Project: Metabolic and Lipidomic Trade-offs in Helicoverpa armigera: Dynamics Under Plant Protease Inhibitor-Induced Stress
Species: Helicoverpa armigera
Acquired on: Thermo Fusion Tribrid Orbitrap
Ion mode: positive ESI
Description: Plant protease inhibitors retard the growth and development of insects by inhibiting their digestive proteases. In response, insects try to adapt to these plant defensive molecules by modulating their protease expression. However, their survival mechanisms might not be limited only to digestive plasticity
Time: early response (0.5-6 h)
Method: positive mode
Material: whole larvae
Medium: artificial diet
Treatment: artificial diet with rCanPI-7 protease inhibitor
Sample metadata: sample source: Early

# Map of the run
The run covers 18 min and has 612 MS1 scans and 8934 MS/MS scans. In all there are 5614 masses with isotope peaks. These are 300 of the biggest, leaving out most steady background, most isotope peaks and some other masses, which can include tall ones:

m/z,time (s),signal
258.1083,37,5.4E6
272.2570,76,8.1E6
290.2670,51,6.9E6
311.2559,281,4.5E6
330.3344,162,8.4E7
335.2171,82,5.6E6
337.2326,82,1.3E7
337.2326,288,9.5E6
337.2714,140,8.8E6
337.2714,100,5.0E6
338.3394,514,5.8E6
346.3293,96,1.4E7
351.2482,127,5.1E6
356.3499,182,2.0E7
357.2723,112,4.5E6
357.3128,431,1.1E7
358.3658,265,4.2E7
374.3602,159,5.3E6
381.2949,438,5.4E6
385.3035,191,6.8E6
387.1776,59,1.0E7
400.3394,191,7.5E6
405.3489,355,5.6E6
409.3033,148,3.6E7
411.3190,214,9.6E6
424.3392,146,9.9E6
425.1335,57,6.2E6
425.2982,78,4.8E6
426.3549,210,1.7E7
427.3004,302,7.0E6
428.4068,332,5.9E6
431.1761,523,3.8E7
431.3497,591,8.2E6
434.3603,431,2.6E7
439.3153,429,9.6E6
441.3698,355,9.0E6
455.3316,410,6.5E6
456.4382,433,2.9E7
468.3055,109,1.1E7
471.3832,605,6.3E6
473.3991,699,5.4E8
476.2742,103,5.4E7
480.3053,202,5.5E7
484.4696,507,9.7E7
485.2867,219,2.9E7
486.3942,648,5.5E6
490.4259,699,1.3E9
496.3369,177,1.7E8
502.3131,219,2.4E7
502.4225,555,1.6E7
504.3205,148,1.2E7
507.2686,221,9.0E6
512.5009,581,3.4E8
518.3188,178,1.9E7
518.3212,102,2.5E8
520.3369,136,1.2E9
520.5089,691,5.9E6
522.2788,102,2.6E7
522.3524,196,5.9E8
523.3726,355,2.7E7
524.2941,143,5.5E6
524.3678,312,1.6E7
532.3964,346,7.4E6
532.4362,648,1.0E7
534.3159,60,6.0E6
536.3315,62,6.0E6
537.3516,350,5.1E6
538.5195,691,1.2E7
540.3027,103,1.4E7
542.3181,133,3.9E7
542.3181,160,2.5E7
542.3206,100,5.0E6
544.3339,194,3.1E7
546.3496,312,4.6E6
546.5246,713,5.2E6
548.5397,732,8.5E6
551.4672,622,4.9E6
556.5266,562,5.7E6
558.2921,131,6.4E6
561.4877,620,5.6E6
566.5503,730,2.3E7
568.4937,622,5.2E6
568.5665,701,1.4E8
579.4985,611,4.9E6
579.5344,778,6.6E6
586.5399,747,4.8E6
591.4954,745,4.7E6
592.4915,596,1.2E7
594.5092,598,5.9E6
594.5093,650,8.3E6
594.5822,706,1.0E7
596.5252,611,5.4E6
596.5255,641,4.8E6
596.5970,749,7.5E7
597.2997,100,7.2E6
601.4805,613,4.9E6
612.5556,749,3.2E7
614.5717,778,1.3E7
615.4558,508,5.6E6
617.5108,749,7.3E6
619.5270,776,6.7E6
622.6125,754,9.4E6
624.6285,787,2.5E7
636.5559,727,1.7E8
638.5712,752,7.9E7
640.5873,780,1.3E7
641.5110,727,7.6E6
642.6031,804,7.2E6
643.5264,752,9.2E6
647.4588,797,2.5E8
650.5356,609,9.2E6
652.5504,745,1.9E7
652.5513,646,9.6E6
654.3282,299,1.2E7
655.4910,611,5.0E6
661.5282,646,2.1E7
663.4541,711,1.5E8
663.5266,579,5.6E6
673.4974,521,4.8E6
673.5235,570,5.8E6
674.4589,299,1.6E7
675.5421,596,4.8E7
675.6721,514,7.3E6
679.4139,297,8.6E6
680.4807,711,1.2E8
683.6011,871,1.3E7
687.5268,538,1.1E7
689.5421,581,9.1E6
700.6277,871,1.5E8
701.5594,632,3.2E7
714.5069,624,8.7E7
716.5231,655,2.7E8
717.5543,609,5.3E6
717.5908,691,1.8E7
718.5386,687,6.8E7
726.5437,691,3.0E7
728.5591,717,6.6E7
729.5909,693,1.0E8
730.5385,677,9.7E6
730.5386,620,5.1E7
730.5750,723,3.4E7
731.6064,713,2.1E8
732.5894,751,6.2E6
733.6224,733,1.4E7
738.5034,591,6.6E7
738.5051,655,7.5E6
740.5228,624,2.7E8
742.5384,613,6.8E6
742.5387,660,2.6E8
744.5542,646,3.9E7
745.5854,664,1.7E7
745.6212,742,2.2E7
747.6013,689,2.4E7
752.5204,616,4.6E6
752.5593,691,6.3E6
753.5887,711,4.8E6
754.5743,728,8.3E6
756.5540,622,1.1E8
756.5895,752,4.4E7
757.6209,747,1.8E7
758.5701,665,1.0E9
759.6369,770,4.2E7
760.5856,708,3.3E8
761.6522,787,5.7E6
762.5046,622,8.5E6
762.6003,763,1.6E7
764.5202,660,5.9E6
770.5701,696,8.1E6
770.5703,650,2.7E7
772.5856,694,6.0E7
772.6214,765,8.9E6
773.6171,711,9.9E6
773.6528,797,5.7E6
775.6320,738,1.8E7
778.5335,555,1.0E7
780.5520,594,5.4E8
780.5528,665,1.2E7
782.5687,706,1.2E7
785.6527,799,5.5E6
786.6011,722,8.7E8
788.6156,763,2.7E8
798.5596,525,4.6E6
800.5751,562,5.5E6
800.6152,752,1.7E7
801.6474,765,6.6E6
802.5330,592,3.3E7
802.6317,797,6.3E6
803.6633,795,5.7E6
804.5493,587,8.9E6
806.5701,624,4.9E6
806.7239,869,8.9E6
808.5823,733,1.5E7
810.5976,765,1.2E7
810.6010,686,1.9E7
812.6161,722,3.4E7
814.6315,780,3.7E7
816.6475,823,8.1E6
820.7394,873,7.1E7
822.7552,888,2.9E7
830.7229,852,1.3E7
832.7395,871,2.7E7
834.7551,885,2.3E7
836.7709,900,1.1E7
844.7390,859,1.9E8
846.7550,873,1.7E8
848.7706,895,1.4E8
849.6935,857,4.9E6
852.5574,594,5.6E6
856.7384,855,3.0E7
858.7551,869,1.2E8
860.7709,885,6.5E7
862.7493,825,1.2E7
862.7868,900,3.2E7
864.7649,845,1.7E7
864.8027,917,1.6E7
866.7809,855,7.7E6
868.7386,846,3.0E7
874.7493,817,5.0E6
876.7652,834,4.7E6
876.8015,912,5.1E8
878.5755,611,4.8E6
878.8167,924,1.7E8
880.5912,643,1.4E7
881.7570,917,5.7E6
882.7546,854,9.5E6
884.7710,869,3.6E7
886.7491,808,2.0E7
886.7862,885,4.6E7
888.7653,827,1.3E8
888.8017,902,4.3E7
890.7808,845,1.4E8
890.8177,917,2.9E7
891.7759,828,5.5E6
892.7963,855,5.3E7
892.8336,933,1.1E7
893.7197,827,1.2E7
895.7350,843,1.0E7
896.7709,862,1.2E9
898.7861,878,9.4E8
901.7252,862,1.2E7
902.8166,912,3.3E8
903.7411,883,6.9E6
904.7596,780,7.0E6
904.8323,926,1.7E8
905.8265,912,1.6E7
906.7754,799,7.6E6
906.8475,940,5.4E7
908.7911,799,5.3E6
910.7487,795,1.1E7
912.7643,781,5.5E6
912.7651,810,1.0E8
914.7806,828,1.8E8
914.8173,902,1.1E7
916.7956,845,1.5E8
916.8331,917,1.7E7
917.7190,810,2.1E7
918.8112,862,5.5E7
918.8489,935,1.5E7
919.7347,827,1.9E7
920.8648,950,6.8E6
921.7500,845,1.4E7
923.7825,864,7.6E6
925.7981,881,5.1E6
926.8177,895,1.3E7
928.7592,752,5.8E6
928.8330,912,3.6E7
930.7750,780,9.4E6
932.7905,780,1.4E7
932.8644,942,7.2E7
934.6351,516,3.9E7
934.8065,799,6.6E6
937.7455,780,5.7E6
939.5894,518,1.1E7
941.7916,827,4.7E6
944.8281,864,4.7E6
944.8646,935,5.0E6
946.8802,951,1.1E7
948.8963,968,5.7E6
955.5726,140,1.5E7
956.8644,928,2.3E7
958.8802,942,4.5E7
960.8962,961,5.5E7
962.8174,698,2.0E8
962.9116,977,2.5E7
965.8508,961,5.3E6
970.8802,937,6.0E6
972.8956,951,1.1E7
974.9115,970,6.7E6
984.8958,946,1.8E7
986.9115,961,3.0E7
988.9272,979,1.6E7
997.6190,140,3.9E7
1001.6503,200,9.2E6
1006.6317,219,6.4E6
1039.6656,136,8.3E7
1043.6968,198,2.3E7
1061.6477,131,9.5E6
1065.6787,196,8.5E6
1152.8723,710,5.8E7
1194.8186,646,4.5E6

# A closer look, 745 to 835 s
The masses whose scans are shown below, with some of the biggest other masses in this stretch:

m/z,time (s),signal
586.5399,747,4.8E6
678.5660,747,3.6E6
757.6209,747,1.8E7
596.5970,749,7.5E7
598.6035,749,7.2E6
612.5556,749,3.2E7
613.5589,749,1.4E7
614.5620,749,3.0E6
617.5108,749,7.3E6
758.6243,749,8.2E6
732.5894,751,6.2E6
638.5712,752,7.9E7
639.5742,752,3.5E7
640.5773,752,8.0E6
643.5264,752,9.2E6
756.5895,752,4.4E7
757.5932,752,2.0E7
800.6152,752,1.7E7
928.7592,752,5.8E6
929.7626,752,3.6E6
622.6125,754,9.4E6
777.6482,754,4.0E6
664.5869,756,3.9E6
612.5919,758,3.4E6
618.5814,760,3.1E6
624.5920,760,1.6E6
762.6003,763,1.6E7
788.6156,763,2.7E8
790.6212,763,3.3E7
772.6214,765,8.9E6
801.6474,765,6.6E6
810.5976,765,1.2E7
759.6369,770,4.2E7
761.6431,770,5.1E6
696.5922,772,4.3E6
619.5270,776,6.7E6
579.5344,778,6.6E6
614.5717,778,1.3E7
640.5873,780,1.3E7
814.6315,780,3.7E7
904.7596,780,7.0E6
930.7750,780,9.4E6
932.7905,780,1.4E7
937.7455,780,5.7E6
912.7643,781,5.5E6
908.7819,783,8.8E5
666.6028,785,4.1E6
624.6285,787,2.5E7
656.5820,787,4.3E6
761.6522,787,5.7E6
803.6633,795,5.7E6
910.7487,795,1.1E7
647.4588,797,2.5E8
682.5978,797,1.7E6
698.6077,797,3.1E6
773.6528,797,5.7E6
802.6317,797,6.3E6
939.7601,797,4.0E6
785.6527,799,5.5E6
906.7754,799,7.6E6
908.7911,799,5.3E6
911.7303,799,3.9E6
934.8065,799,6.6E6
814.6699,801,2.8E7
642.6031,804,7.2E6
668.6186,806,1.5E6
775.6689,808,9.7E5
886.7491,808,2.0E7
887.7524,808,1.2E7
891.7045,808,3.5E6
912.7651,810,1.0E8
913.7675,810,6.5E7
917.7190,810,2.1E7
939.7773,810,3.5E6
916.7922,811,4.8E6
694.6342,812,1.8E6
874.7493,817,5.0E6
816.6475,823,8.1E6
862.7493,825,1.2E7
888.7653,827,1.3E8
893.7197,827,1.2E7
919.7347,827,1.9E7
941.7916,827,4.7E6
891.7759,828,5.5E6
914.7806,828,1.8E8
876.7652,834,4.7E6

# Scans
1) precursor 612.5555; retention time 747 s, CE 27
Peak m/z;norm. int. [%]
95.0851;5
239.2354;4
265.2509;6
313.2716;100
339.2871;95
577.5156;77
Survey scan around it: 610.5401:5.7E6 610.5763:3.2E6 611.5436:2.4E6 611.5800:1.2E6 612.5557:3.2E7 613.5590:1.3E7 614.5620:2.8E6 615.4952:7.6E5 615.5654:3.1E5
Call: [M+NH4]+ of DG 16:0_18:1, C37H70O5 (rule-based lipid annotation).
Peaks:
m/z 95.0851 C7H11+
m/z 239.2354 C16H31O+
m/z 265.2509 C18H33O+
m/z 313.2716 C19H37O3+
m/z 339.2871 C21H39O3+
m/z 577.5156 C37H69O4+

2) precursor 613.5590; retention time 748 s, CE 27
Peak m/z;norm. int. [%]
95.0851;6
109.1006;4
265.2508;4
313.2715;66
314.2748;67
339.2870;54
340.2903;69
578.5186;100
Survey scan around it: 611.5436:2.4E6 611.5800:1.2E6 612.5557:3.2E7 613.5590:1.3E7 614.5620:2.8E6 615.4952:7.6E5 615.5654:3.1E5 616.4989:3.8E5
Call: Ion formula C37H74NO5+; adduct and structure open. The selected precursor is its M+1 isotope peak.

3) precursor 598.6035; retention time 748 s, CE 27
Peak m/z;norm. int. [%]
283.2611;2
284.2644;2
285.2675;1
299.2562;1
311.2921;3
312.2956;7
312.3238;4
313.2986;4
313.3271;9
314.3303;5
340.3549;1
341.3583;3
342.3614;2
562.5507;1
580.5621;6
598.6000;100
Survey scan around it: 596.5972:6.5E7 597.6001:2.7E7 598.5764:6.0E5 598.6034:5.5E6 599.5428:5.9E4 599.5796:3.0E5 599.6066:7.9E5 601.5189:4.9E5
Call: Best ion formula, uncertain: C38H78NO3+. The selected precursor is its M+2 isotope peak.

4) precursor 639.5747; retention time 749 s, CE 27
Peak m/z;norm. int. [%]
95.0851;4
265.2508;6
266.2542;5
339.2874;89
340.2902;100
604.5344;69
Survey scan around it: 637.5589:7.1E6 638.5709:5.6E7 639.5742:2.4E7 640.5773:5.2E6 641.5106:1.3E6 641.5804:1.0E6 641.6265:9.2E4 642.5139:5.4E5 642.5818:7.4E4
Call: Ion formula C39H76NO5+; adduct and structure open. Likely class: Glycerolipids. The selected precursor is its M+1 isotope peak.

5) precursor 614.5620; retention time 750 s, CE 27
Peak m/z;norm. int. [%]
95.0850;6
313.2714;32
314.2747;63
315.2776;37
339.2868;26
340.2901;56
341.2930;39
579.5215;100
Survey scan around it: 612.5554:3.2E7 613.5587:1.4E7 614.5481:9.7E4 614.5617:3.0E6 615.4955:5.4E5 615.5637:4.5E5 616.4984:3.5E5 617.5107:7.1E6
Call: Best ion formula, uncertain: C37H74NO5+. The selected precursor is its M+2 isotope peak.

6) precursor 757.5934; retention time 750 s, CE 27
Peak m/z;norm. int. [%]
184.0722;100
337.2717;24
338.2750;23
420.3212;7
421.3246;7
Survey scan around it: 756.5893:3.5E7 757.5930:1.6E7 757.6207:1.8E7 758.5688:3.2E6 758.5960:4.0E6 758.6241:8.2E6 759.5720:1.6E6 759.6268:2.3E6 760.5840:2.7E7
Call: Probably PE O-38:3, C43H82NO7P, as [M+H]+. The selected precursor is its M+1 isotope peak. The spectrum may be mixed.

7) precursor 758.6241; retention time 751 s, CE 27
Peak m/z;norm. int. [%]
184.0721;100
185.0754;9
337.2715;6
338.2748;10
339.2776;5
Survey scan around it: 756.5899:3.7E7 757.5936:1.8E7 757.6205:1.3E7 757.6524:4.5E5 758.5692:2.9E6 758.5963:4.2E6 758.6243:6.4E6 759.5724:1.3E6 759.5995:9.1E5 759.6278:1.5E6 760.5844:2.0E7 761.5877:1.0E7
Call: Lipid SM 38:2;O2 (C43H85N2O6P, [M+H]+); chains and positions are not fixed. The selected precursor is its M+1 isotope peak. The spectrum may be mixed.

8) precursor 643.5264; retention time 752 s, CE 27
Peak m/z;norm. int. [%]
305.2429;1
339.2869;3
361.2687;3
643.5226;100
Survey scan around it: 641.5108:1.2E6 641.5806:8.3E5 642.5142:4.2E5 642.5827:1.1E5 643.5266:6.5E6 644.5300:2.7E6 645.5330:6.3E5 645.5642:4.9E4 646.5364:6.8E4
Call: C39H72NaO5+; most likely C39H72O5 as [M+Na]+. No structure assigned. Likely class: Glycerolipids.
Peaks:
m/z 305.2429 C18H34NaO2+
m/z 361.2687 C21H38NaO3+
m/z 643.5226 precursor

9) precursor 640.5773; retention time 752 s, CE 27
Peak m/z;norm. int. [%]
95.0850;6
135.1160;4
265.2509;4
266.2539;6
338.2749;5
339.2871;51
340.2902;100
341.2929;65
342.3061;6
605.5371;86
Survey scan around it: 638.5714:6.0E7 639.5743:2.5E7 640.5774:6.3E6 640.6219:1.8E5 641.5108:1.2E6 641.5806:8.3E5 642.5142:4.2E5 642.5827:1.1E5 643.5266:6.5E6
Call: Ion formula C39H76NO5+; adduct and structure open. Likely class: Glycerolipids. The selected precursor is its M+2 isotope peak.

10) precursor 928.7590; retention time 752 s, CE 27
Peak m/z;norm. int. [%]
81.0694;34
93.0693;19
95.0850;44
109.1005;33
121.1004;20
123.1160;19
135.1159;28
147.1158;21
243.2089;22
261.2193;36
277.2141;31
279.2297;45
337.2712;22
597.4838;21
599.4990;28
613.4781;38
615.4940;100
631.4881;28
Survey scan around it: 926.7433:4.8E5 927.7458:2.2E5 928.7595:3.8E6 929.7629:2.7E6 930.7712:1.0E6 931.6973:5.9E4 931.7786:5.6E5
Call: C57H102NO8+; most likely C57H98O8 as [M+NH4]+. No structure assigned. Likely class: Glycerolipids.
Peaks:
m/z 81.0694 C6H9+
m/z 93.0693 C7H9+
m/z 95.0850 C7H11+
m/z 109.1005 C8H13+
m/z 121.1004 C9H13+
m/z 123.1160 C9H15+
m/z 135.1159 C10H15+
m/z 147.1158 C11H15+
m/z 243.2089 C18H27+
m/z 261.2193 C18H29O+
m/z 277.2141 C18H29O2+
m/z 279.2297 C18H31O2+
m/z 337.2712 C21H37O3+
m/z 597.4838 C39H65O4+
m/z 599.4990 C39H67O4+
m/z 613.4781 C39H65O5+
m/z 615.4940 C39H67O5+
m/z 631.4881 C39H67O6+

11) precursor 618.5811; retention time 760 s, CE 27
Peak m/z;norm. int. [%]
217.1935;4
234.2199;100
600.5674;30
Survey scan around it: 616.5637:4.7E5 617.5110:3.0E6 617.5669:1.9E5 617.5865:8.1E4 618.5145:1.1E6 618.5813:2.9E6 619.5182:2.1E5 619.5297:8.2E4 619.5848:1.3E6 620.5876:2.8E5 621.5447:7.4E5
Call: Tentatively the lipid Cer 40:3;O2 (C40H75NO3, [M+H]+).
Peaks:
m/z 217.1935 C16H25+
m/z 234.2199 C16H28N+
m/z 600.5674 C40H74NO2+

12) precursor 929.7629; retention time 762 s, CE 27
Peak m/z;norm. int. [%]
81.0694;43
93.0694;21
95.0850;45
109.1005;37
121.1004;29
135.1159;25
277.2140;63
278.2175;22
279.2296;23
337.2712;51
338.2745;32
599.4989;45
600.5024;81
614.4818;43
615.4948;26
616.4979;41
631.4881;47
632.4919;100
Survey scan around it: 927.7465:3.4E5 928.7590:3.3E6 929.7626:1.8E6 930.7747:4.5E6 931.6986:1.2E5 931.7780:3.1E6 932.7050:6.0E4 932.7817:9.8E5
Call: Ion formula C57H102NO8+; adduct and structure open. Likely class: Glycerolipids. The selected precursor is its M+1 isotope peak.

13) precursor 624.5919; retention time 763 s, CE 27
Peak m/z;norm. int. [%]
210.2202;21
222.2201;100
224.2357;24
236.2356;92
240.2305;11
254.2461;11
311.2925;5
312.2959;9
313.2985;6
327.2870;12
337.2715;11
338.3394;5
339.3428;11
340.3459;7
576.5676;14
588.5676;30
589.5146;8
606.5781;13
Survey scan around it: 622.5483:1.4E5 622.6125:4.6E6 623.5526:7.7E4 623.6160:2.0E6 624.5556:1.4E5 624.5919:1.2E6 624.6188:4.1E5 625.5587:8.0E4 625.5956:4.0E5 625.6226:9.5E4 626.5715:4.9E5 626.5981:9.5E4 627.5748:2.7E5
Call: Probably Cer 39:1;O3, C39H77NO4, as [M+H]+.
Peaks:
m/z 210.2202 C14H28N+
m/z 222.2201 C15H28N+
m/z 224.2357 C15H30N+
m/z 236.2356 C16H30N+
m/z 240.2305 C15H30NO+
m/z 254.2461 C16H32NO+
m/z 311.2925 C20H39O2+
m/z 327.2870 C20H39O3+
m/z 337.2715 C21H37O3+
m/z 338.3394 C22H44NO+
m/z 576.5676 C38H74NO2+
m/z 588.5676 C39H74NO2+
m/z 606.5781 C39H76NO3+

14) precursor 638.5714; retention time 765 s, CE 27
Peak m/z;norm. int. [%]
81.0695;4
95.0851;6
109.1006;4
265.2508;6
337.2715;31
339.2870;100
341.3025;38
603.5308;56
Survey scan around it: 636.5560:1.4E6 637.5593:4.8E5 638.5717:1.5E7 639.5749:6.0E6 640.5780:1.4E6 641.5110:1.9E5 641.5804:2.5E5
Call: This mass peaks at the same time as that of scan 8, and together they fit one molecule, C39H72O5, as [M+Na]+ there and [M+NH4]+ here. Fragments are those of a diacylglycerol. Mass fits DG 36:2, C39H72O5, as [M+NH4]+. Only the total of carbons and double bonds is known.
Peaks:
m/z 81.0695 C6H9+
m/z 95.0851 C7H11+
m/z 109.1006 C8H13+
m/z 265.2508 C18H33O+
m/z 337.2715 C21H37O3+
m/z 339.2870 C21H39O3+
m/z 341.3025 C21H41O3+
m/z 603.5308 C39H71O4+

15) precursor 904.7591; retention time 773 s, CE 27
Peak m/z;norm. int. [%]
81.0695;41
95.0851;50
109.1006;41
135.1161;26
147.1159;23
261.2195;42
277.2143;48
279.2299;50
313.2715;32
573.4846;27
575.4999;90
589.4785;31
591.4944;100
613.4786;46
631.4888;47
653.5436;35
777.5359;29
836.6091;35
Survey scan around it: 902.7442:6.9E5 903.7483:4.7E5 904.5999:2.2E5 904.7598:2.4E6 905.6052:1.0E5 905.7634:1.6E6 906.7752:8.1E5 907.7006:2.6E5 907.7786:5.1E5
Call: Best ion formula, uncertain: C55H102NO8+.
Peaks:
m/z 81.0695 C6H9+
m/z 95.0851 C7H11+
m/z 109.1006 C8H13+
m/z 135.1161 C10H15+
m/z 147.1159 C11H15+
m/z 261.2195 C18H29O+
m/z 277.2143 C18H29O2+
m/z 279.2299 C18H31O2+
m/z 313.2715 C19H37O3+
m/z 573.4846 C37H65O4+
m/z 575.4999 C37H67O4+
m/z 589.4785 C37H65O5+
m/z 591.4944 C37H67O5+
m/z 631.4888 C39H67O6+

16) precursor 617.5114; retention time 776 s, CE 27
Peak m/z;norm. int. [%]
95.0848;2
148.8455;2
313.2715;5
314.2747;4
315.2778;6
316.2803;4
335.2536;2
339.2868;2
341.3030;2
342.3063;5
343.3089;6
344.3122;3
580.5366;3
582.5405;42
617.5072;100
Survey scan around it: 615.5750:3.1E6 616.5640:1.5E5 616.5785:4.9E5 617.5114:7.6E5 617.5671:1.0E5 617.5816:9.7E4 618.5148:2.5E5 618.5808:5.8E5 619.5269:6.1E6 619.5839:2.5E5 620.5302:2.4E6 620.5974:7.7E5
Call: This mass peaks at the same time as that of scan 1, and the two masses fit one molecule, C37H70O5, as [M+NH4]+ there and [M+Na]+ here. That would make the ion C37H70NaO5+.

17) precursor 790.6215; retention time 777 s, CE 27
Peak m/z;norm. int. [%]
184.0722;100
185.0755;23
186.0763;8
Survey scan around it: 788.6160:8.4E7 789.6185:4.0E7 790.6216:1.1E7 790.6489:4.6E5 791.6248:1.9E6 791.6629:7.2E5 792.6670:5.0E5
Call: Probably PC 36:1, C44H86NO8P, as [M+H]+. The selected precursor is its M+2 isotope peak.

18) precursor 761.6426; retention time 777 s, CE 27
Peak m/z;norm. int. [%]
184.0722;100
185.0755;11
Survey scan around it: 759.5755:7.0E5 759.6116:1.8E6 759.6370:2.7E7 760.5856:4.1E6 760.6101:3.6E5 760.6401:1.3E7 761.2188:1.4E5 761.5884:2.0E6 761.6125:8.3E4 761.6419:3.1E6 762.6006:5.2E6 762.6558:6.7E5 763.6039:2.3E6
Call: Probably SM 38:1;O2, C43H87N2O6P, as [M+H]+. The selected precursor is its M+2 isotope peak.

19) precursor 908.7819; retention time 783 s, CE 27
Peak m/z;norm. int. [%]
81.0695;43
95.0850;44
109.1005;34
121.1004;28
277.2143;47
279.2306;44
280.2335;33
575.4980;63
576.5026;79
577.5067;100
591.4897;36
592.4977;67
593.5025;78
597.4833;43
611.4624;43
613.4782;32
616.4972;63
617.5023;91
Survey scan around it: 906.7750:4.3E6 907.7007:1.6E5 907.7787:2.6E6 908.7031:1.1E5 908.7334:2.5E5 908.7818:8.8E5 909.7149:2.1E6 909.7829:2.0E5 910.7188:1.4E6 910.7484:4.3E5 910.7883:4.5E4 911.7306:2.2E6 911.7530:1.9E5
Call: Best ion formula, uncertain: C55H104NO8+. The selected precursor is its M+2 isotope peak.

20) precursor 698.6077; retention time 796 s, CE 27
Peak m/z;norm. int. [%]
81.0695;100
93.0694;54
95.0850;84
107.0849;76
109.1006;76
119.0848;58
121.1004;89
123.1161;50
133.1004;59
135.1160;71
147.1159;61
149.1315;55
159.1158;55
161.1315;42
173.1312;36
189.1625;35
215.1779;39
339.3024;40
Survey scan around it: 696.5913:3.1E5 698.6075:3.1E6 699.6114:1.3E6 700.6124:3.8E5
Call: C45H80NO4+; most likely C45H76O4 as [M+NH4]+. No structure assigned.
Peaks:
m/z 81.0695 C6H9+
m/z 93.0694 C7H9+
m/z 95.0850 C7H11+
m/z 107.0849 C8H11+
m/z 109.1006 C8H13+
m/z 119.0848 C9H11+
m/z 121.1004 C9H13+
m/z 123.1161 C9H15+
m/z 133.1004 C10H13+
m/z 135.1160 C10H15+
m/z 147.1159 C11H15+
m/z 149.1315 C11H17+
m/z 159.1158 C12H15+
m/z 161.1315 C12H17+
m/z 173.1312 C13H17+
m/z 189.1625 C14H21+
m/z 215.1779 C16H23+
m/z 339.3024 C25H39+

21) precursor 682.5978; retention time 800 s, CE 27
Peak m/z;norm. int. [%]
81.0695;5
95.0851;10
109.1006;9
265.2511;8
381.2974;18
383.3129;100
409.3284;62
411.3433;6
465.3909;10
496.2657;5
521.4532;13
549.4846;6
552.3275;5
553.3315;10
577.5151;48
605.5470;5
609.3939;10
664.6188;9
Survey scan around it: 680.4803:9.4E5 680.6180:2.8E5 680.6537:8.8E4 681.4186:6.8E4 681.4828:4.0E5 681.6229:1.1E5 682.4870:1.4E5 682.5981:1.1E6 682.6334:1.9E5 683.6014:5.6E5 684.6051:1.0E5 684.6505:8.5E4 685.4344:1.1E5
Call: triacylglycerol; TG 38:1; C41H76O6; [M+NH4]+.
Peaks:
m/z 81.0695 C6H9+
m/z 95.0851 C7H11+
m/z 109.1006 C8H13+
m/z 265.2511 C18H33O+
m/z 381.2974 C23H41O4+
m/z 383.3129 C23H43O4+
m/z 409.3284 C25H45O4+
m/z 411.3433 C25H47O4+
m/z 465.3909 C29H53O4+
m/z 521.4532 C33H61O4+
m/z 549.4846 C35H65O4+
m/z 577.5151 C37H69O4+
m/z 605.5470 C39H73O4+

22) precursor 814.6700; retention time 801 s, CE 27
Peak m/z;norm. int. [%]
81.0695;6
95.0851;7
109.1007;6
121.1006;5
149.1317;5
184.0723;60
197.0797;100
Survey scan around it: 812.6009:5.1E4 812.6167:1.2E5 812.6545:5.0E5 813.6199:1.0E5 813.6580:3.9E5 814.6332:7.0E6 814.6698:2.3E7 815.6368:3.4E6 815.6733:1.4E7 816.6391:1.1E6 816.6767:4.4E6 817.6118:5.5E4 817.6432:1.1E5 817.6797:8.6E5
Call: The ion is best explained as C47H93NO7P+.
Peaks:
m/z 81.0695 C6H9+
m/z 95.0851 C7H11+
m/z 109.1007 C8H13+
m/z 121.1006 C9H13+
m/z 149.1317 C11H17+
m/z 184.0723 C5H15NO4P+
m/z 197.0797 C10H13O4+

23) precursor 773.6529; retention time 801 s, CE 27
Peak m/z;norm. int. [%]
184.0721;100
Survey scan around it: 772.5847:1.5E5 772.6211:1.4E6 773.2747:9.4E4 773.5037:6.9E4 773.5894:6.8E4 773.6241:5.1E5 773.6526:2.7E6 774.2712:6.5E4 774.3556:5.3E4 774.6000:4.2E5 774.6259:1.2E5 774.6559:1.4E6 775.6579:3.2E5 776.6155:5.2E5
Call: sphingomyelin; SM 39:1;O2; C44H89N2O6P; [M+H]+. Sum composition; the individual chains are not resolved.
Peaks:
m/z 184.0721 C5H15NO4P+

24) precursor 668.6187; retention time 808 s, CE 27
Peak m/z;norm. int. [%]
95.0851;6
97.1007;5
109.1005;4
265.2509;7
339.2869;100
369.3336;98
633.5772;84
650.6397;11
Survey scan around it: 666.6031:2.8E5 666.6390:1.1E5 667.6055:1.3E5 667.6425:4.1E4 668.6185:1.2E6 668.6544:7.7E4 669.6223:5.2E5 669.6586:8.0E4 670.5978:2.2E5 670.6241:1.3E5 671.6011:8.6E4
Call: The fragments point to diacylglycerol: DG 18:1_20:0, C41H78O5, [M+NH4]+. Double-bond positions are not determined.
Peaks:
m/z 95.0851 C7H11+
m/z 97.1007 C7H13+
m/z 109.1005 C8H13+
m/z 265.2509 C18H33O+
m/z 339.2869 C21H39O3+
m/z 369.3336 C23H45O3+
m/z 633.5772 C41H77O4+

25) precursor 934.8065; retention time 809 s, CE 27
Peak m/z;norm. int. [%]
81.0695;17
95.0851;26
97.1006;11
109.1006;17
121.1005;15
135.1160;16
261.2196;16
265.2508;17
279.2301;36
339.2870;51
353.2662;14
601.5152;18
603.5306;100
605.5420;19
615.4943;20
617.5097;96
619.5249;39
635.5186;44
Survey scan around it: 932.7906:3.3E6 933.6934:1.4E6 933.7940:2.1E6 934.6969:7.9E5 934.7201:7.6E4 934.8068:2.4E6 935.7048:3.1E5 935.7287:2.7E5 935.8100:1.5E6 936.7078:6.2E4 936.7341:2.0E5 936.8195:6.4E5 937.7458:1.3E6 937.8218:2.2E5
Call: Best ion formula, uncertain: C57H108NO8+.
Peaks:
m/z 81.0695 C6H9+
m/z 95.0851 C7H11+
m/z 97.1006 C7H13+
m/z 109.1006 C8H13+
m/z 121.1005 C9H13+
m/z 135.1160 C10H15+
m/z 261.2196 C18H29O+
m/z 265.2508 C18H33O+
m/z 279.2301 C18H31O2+
m/z 339.2870 C21H39O3+
m/z 353.2662 C21H37O4+
m/z 601.5152 C39H69O4+
m/z 603.5306 C39H71O4+
m/z 617.5097 C39H69O5+
m/z 619.5249 C39H71O5+
m/z 635.5186 C39H71O6+

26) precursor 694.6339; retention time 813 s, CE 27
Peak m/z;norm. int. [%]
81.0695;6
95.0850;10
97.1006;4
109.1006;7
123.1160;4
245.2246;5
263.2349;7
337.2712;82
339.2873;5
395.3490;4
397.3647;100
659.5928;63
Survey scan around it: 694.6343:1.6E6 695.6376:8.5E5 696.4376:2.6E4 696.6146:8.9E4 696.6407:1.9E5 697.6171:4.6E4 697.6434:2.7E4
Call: DG 18:2_22:0, C43H80O5, [M+NH4]+; diacylglycerol by its class-specific fragments. Chain lengths come from the fragments; sn-positions and double-bond positions are open.
Peaks:
m/z 81.0695 C6H9+
m/z 95.0850 C7H11+
m/z 97.1006 C7H13+
m/z 109.1006 C8H13+
m/z 123.1160 C9H15+
m/z 245.2246 C18H29+
m/z 263.2349 C18H31O+
m/z 337.2712 C21H37O3+
m/z 339.2873 C21H39O3+
m/z 395.3490 C25H47O3+
m/z 397.3647 C25H49O3+
m/z 659.5928 C43H79O4+

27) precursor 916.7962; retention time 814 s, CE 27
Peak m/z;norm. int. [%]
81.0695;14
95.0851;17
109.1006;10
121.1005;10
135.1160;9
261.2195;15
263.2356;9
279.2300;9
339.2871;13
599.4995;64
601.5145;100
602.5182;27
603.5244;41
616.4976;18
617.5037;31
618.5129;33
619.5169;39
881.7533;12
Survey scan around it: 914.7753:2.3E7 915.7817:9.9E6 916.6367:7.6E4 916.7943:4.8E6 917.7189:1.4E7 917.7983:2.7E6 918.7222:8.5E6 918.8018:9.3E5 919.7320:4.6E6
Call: Ion formula C57H106NO7+; adduct and structure open. Likely class: Glycerolipids.
Peaks:
m/z 81.0695 C6H9+
m/z 95.0851 C7H11+
m/z 109.1006 C8H13+
m/z 121.1005 C9H13+
m/z 135.1160 C10H15+
m/z 261.2195 C18H29O+
m/z 263.2356 C18H31O+
m/z 279.2300 C18H31O2+
m/z 339.2871 C21H39O3+
m/z 599.4995 C39H67O4+
m/z 601.5145 C39H69O4+
m/z 881.7533 C57H101O6+

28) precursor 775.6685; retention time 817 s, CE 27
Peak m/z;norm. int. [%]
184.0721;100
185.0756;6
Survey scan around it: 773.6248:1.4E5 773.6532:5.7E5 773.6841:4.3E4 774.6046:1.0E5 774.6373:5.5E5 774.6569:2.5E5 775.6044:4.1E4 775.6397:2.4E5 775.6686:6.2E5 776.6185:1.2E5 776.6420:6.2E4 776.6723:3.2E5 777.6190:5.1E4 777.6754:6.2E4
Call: C44H92N2O6P+; most likely C44H91N2O6P as [M+H]+. No structure assigned. Likely class: Sphingolipids.
Peaks:
m/z 184.0721 C5H15NO4P+

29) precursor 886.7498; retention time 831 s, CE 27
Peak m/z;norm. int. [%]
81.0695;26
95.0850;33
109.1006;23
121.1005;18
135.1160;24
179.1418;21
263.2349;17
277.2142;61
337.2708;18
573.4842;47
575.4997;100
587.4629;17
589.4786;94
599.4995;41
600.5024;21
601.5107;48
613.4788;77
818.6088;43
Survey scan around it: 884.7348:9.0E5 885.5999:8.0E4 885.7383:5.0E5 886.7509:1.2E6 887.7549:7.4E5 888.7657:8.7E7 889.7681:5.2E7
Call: Best ion formula, uncertain: C55H100NO7+.
Peaks:
m/z 81.0695 C6H9+
m/z 95.0850 C7H11+
m/z 109.1006 C8H13+
m/z 121.1005 C9H13+
m/z 135.1160 C10H15+
m/z 179.1418 C12H19O+
m/z 263.2349 C18H31O+
m/z 277.2142 C18H29O2+
m/z 337.2708 C21H37O3+
m/z 573.4842 C37H65O4+
m/z 575.4997 C37H67O4+
m/z 587.4629 C37H63O5+
m/z 589.4786 C37H65O5+
m/z 599.4995 C39H67O4+
m/z 613.4788 C39H65O5+

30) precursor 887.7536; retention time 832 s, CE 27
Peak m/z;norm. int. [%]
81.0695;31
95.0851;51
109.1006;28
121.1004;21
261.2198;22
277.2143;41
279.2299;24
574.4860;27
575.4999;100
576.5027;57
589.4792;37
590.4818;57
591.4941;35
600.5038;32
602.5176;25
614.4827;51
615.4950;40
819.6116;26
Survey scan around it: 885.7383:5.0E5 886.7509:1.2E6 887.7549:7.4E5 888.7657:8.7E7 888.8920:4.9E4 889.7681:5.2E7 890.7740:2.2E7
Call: Best ion formula, uncertain: C55H100NO7+.

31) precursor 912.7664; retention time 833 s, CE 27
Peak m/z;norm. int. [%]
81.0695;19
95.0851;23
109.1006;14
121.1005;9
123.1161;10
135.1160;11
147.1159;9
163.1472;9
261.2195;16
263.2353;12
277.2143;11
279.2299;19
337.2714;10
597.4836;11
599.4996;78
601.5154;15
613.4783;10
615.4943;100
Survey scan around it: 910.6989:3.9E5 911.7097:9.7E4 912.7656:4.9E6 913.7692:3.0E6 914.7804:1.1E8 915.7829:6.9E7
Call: Best ion formula, uncertain: C57H102NO7+.
Peaks:
m/z 81.0695 C6H9+
m/z 95.0851 C7H11+
m/z 109.1006 C8H13+
m/z 121.1005 C9H13+
m/z 123.1161 C9H15+
m/z 135.1160 C10H15+
m/z 147.1159 C11H15+
m/z 163.1472 C12H19+
m/z 261.2195 C18H29O+
m/z 263.2353 C18H31O+
m/z 277.2143 C18H29O2+
m/z 279.2299 C18H31O2+
m/z 337.2714 C21H37O3+
m/z 597.4836 C39H65O4+
m/z 599.4996 C39H67O4+
m/z 601.5154 C39H69O4+
m/z 613.4783 C39H65O5+
m/z 615.4943 C39H67O5+

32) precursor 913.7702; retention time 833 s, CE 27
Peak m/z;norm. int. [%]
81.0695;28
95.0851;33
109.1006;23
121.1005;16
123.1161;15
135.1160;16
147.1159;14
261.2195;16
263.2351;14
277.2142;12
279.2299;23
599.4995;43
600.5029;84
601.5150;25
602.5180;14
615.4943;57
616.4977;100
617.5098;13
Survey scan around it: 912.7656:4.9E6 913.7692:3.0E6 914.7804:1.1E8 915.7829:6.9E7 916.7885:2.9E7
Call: Best ion formula, uncertain: C57H102NO7+.

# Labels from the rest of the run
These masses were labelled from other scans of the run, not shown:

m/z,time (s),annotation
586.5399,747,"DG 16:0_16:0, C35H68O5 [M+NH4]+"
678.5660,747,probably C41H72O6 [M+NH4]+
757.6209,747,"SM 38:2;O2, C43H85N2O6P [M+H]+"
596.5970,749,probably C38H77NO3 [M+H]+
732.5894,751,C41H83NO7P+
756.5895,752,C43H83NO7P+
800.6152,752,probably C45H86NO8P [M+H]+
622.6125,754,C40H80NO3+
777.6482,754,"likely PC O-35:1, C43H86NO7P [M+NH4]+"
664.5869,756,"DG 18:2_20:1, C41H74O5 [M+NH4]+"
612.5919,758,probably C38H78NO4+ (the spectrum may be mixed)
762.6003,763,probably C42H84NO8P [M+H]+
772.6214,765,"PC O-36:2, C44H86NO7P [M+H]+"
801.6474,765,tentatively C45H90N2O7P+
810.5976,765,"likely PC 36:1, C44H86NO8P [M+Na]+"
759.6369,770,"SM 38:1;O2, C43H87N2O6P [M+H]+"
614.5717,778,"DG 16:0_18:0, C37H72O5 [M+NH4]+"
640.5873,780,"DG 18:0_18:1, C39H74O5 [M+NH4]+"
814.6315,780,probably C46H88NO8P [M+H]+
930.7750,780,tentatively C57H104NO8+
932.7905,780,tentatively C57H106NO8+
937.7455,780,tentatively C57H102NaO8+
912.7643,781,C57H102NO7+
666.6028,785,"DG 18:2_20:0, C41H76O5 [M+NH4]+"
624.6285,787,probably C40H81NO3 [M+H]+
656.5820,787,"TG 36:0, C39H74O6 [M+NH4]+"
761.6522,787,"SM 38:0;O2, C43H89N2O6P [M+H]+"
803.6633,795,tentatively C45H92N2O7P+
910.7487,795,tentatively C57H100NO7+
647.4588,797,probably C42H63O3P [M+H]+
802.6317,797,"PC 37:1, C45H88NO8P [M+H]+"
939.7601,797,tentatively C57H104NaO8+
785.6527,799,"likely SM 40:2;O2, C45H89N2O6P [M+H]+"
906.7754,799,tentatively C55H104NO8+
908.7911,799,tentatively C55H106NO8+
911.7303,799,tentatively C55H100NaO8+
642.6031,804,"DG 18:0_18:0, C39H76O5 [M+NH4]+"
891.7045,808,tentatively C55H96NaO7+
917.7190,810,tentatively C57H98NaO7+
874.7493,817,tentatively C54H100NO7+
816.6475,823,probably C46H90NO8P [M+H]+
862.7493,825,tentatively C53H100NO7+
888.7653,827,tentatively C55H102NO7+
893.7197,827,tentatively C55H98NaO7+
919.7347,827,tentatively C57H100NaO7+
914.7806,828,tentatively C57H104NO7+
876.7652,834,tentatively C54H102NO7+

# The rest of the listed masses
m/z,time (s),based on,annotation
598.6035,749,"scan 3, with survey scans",probably an isotope peak of 596.5970
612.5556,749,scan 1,"DG 16:0_18:1, C37H70O5 [M+NH4]+"
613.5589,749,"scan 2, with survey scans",probably an isotope peak of 612.5556
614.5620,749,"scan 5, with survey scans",probably an isotope peak of 612.5556
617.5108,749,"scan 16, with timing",probably [M+Na]+ of the molecule that gives 612.5556 (DG 16:0_18:1)
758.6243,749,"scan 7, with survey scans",probably an isotope peak of 757.6209
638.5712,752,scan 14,"DG 36:2, C39H72O5 [M+NH4]+"
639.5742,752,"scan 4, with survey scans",probably an isotope peak of 638.5712
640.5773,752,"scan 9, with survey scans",probably an isotope peak of 638.5712
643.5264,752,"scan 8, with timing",probably [M+Na]+ of the molecule that gives 638.5712 (DG 36:2)
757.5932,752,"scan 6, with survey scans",probably an isotope peak of 756.5895
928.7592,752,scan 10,probably C57H98O8 [M+NH4]+
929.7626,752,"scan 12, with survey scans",probably an isotope peak of 928.7592
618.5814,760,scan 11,"tentatively Cer 40:3;O2, C40H75NO3 [M+H]+"
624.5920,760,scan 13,"likely Cer 39:1;O3, C39H77NO4 [M+H]+"
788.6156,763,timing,probably [M+H]+ of the molecule that gives 810.5976 (likely PC 36:1)
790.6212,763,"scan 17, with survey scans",probably an isotope peak of 788.6156
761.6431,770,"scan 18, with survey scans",probably an isotope peak of 759.6369
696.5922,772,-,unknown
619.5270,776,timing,probably [M+Na]+ of the molecule that gives 614.5717 (DG 16:0_18:0)
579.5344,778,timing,probably [M+H-H2O]+ of the molecule that gives 614.5717 (DG 16:0_18:0)
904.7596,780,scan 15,tentatively C55H102NO8+
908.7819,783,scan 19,perhaps an isotope peak of C55H104NO8+
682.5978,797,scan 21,"TG 38:1, C41H76O6 [M+NH4]+"
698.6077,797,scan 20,probably C45H76O4 [M+NH4]+
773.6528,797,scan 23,"SM 39:1;O2, C44H89N2O6P [M+H]+"
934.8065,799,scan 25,tentatively C57H108NO8+
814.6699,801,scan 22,C47H93NO7P+
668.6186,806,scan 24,"DG 18:1_20:0, C41H78O5 [M+NH4]+"
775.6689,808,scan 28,probably C44H91N2O6P [M+H]+
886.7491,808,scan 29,tentatively C55H100NO7+
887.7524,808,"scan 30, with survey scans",probably an isotope peak of 886.7491
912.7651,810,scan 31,tentatively C57H102NO7+
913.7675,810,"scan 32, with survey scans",probably an isotope peak of 912.7651
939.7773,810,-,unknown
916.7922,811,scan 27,C57H106NO7+
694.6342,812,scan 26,"DG 18:2_22:0, C43H80O5 [M+NH4]+"
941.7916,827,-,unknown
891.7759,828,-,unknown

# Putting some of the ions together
- At 749 s, 2 masses probably come from one molecule, DG 16:0_18:1 (C37H70O5): 612.5556 [M+NH4]+ and 617.5108 [M+Na]+.
- At 752 s, 2 masses probably come from one molecule, DG 36:2 (C39H72O5): 638.5712 [M+NH4]+ and 643.5264 [M+Na]+.
- At 765 s, 2 masses probably come from one molecule, likely PC 36:1 (C44H86NO8P): 810.5976 [M+Na]+ and 788.6156 [M+H]+.
- At 778 s, 3 masses probably come from one molecule, DG 16:0_18:0 (C37H72O5): 614.5717 [M+NH4]+, 619.5270 [M+Na]+ and 579.5344 [M+H-H2O]+.